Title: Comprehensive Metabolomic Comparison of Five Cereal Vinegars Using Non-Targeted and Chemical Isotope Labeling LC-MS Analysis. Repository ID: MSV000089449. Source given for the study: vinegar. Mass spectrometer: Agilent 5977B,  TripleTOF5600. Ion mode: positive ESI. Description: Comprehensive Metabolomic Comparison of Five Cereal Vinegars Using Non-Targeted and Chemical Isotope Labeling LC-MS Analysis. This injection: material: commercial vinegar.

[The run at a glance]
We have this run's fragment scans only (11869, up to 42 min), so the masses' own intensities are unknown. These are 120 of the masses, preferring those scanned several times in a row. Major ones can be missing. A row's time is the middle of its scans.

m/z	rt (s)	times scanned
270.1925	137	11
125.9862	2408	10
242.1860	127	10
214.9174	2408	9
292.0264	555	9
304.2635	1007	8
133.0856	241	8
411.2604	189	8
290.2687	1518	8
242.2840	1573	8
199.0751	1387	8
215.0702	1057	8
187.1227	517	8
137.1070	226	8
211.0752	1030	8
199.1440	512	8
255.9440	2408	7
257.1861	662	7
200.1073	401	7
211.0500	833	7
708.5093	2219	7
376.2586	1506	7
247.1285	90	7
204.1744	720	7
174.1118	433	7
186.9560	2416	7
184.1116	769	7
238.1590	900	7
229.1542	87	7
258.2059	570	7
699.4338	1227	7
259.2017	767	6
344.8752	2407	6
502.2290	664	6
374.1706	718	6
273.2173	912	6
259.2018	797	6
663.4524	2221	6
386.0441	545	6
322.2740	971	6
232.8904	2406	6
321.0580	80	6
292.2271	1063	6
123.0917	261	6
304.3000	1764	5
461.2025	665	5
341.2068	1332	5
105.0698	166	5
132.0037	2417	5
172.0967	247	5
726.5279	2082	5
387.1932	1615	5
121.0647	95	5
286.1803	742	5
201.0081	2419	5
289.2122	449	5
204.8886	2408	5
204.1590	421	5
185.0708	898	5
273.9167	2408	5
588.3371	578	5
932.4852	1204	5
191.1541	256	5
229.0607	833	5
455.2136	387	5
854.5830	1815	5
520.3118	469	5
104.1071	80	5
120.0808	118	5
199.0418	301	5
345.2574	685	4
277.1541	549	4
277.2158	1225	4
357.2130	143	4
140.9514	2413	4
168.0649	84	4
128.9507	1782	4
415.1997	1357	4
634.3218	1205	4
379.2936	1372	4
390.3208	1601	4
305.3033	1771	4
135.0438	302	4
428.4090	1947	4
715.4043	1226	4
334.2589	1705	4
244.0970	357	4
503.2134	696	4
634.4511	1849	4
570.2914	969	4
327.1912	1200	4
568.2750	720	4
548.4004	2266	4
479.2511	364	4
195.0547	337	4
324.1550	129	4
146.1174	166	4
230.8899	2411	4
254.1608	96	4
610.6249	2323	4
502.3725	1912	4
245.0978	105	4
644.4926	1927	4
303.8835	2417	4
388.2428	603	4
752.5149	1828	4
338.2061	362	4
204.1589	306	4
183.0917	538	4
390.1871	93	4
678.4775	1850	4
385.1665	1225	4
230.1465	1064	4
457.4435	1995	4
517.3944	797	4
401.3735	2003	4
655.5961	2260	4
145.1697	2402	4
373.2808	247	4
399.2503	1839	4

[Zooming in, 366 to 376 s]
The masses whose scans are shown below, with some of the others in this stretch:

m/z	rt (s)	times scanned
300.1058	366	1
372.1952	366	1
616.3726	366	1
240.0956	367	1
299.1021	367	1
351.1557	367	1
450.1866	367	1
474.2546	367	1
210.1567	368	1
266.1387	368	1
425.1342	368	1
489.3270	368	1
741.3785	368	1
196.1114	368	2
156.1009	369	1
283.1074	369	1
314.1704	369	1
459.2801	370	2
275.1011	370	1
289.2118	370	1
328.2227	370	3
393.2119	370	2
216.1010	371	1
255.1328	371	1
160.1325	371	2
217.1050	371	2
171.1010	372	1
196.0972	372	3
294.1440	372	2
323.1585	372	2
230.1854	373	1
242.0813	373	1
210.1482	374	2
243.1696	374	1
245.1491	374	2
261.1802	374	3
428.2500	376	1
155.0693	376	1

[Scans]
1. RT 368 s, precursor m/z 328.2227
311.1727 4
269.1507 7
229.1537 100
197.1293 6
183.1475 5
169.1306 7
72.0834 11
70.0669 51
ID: Tentative composition C16H30N3O4+. This spectrum alone may not be enough to confirm it.
Peaks: 197.1293: C10H17N2O2+; 229.1537: C11H21N2O3+ (loss of C5H9NO); 269.1507: C13H21N2O4+ (loss of C3H9N)

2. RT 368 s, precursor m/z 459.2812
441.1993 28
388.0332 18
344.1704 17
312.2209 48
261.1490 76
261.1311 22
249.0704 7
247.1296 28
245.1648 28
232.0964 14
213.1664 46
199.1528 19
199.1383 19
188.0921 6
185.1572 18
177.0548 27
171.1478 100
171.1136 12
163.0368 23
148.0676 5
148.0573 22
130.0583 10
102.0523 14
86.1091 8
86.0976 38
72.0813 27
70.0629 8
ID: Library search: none. No formula scored well. By mass alone: 86.0976 C5H12N+, 72.0813 C4H10N+. Commonly read as 86.0976 (leucine or isoleucine immonium), though other structures fit.

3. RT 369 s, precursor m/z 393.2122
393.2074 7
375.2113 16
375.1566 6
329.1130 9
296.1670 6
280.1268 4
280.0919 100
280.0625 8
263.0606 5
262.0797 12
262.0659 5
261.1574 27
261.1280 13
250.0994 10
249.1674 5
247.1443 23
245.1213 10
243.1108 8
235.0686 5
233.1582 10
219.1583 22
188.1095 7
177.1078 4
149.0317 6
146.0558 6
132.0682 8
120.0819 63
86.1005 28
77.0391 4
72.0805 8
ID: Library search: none. No formula scored well. By mass alone: 120.0819 C8H10N+, 72.0805 C4H10N+. Commonly read as 120.0819 (phenylalanine immonium), though other structures fit.

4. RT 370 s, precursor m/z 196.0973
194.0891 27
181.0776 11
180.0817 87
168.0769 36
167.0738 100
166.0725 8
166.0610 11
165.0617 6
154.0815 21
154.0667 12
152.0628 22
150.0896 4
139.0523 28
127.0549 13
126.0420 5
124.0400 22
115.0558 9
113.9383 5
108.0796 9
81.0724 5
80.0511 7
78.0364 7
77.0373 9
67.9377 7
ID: Ion formula C10H14NO3+; adduct and structure open. This scan alone may not settle the call. Much of the strong signal is not assigned to this ion.

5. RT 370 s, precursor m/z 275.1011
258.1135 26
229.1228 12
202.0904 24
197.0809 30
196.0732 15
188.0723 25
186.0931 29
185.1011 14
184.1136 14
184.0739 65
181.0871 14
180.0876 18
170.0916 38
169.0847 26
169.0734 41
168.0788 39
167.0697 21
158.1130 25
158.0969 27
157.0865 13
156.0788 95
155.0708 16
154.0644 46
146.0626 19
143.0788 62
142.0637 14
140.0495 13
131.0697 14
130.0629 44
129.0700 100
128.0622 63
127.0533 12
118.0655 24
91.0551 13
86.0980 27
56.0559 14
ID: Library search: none. Candidate ion formulas, none certain: C14H15N2O4+, score 0.26. By mass alone: 158.0969 C11H12N+, 129.0700 C10H9+, 118.0655 C8H8N+, 91.0551 C7H7+.

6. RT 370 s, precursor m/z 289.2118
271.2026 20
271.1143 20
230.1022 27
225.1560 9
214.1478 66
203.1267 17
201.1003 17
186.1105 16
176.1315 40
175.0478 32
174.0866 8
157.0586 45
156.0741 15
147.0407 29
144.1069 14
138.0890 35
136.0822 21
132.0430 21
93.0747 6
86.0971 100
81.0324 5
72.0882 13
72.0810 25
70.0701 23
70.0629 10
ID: Tentative composition C14H29N2O4+.

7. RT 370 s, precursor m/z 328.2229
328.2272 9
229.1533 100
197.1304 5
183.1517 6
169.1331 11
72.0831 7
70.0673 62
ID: Tentative composition C16H30N3O4+. This spectrum alone may not be enough to confirm it.
Peaks: 169.1331: C9H17N2O+; 229.1533: C11H21N2O3+ (loss of C5H9NO); 328.2272: C16H30N3O4+ precursor

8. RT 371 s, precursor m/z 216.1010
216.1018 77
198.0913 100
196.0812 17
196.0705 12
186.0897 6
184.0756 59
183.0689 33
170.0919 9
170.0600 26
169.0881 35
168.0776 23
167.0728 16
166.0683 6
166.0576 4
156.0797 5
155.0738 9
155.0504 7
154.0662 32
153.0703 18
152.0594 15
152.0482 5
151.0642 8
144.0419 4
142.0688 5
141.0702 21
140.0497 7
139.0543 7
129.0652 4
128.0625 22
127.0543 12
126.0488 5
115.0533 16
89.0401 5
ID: Ion C13H14NO2+; neutral C13H13NO2, RDBE 8; structure open.
Peaks: 115.0533: C9H7+; 127.0543: C10H7+ (loss of C3H7NO2); 139.0543: C11H7+ (loss of C2H7NO2); 140.0497: C10H6N+ (loss of C3H8O2); 141.0702: C11H9+ (loss of C2H5NO2); 153.0703: C12H9+ (loss of CH5NO2); 154.0662: C11H8N+ (loss of C2H6O2); 155.0504: C11H7O+ (loss of C2H7NO); 156.0797: C11H10N+ (loss of C2H4O2); 170.0600: C11H8NO+ (loss of C2H6O); 184.0756: C12H10NO+ (loss of CH4O); 198.0913: C13H12NO+ (loss of H2O); 216.1018: C13H14NO2+ precursor

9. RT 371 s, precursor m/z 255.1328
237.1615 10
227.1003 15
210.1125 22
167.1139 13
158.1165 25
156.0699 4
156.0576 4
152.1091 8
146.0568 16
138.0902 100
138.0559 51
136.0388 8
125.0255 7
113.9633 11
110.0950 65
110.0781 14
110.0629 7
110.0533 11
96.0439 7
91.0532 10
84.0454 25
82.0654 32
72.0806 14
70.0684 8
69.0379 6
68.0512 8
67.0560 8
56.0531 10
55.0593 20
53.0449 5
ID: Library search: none. No formula scored well. Neutral losses: CH3NO to 210.1125. By mass alone: 138.0559 C7H8NO2+, 84.0454 C4H6NO+, 82.0654 C5H8N+, 72.0806 C4H10N+. Commonly read as 84.0454 (glutamate or glutamine fragment), though other structures fit.

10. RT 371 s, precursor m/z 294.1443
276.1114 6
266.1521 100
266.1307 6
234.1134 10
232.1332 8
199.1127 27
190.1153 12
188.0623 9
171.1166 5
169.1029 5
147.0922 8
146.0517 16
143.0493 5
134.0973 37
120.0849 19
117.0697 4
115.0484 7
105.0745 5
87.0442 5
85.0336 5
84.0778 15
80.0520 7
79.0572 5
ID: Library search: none. Candidate ion formulas, none certain: C14H20N3O4+, score 0.08. By mass alone: 134.0973 C9H12N+.

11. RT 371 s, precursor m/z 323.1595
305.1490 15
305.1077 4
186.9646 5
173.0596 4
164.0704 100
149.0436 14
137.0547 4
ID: C16H23N2O5+; most likely C16H22N2O5 as [M+H]+. No structure assigned.
Peaks: 137.0547: C3H9N2O4+; 149.0436: C5H9O5+; 164.0704: C9H10NO2+; 173.0596: C11H9O2+; 305.1490: C16H21N2O4+ (loss of H2O)

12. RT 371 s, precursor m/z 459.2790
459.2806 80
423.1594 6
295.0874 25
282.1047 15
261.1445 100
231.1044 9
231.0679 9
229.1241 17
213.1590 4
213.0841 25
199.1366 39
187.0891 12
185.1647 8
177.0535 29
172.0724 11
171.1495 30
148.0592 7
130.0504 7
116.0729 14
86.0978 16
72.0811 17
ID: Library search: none. No formula scored well. By mass alone: 130.0504 C5H8NO3+, 72.0811 C4H10N+.

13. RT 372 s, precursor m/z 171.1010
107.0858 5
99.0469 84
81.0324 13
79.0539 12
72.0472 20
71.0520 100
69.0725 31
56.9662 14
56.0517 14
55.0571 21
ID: Tentative composition C9H15O3+. This spectrum alone may not be enough to confirm it. Much of the strong signal is not assigned to this ion.

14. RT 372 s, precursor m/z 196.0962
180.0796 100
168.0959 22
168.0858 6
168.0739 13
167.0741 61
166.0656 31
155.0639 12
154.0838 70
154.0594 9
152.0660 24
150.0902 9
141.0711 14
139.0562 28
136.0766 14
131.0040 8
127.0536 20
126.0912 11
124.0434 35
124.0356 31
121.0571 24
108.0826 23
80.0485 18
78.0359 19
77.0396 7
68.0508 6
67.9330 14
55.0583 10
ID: C10H14NO3+; most likely C10H13NO3 as [M+H]+. No structure assigned. Much of the strong signal is not assigned to this ion.

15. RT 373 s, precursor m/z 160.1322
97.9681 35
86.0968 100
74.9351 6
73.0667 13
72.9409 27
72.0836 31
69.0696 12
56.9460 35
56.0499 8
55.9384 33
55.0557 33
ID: Ion formula C8H18NO2+; adduct and structure open. Much of the strong signal is not assigned to this ion.

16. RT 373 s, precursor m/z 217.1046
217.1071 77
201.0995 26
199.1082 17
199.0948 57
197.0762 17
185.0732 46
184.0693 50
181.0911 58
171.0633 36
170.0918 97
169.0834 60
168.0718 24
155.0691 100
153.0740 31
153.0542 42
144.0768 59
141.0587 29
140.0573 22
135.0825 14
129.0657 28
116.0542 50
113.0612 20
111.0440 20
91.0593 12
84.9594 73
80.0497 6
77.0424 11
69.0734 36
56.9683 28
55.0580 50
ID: Tentative composition C13H14NO2+. The selected precursor is its M+1 isotope peak.

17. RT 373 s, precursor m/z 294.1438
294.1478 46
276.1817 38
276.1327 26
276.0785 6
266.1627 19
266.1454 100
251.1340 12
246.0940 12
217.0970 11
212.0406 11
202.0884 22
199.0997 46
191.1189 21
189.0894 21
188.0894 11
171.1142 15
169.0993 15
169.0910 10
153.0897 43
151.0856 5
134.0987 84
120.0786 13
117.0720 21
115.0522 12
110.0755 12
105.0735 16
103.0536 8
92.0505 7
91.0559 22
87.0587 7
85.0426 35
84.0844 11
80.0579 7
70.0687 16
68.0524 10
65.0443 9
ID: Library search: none. No formula scored well. Neutral losses: H2O to 276.1327. By mass alone: 92.0505 C6H6N+.

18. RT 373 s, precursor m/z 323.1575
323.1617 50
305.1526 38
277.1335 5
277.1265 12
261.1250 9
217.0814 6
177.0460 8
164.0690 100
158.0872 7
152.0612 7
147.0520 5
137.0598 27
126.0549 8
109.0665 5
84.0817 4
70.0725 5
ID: C16H23N2O5+; most likely C16H22N2O5 as [M+H]+. No structure assigned. This scan alone may not settle the call.
Peaks: 84.0817: C5H10N+; 126.0549: C6H8NO2+; 137.0598: C8H9O2+; 217.0814: C8H13N2O5+; 261.1250: C14H17N2O3+ (loss of C2H6O2); 323.1617: C16H23N2O5+ precursor

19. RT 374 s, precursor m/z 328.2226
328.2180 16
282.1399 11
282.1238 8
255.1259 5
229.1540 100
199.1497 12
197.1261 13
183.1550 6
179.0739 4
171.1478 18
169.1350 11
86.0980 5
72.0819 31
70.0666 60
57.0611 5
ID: Tentative composition C16H30N3O4+. This spectrum alone may not be enough to confirm it.
Peaks: 72.0819: C4H10N+; 169.1350: C9H17N2O+; 199.1497: C15H19+; 229.1540: C11H21N2O3+ (loss of C5H9NO)

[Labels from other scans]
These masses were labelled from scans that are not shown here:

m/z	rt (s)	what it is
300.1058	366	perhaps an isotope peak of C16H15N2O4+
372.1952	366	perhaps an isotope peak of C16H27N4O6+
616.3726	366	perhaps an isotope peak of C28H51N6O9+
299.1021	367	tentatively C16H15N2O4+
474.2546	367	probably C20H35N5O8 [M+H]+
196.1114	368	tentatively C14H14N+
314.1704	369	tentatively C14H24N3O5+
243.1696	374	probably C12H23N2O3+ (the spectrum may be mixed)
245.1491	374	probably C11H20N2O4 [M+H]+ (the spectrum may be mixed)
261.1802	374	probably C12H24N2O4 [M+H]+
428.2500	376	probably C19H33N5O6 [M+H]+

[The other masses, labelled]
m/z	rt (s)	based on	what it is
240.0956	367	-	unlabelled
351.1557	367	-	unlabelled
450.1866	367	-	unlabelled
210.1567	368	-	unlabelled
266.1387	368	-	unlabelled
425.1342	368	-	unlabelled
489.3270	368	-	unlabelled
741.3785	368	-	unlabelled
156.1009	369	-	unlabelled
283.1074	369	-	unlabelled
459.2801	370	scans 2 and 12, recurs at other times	unlabelled (perhaps background, or a peak's tail)
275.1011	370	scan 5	unlabelled
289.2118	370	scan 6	tentatively C14H29N2O4+
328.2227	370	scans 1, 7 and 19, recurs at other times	tentatively C16H30N3O4+ (perhaps background, or a peak's tail)
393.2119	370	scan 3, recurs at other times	unlabelled (perhaps background, or a peak's tail)
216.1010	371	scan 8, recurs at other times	C13H14NO2+ (perhaps background, or a peak's tail)
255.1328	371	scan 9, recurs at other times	unlabelled (perhaps background, or a peak's tail)
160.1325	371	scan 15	probably C8H18NO2+ (the spectrum may be mixed)
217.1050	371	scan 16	perhaps an isotope peak of C13H14NO2+
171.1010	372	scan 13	tentatively C9H15O3+ (the spectrum may be mixed)
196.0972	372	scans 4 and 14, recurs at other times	probably C10H13NO3 [M+H]+ (the spectrum may be mixed) (perhaps background, or a peak's tail)
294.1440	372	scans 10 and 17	unlabelled
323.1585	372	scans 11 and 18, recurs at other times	probably C16H22N2O5 [M+H]+ (perhaps background, or a peak's tail)
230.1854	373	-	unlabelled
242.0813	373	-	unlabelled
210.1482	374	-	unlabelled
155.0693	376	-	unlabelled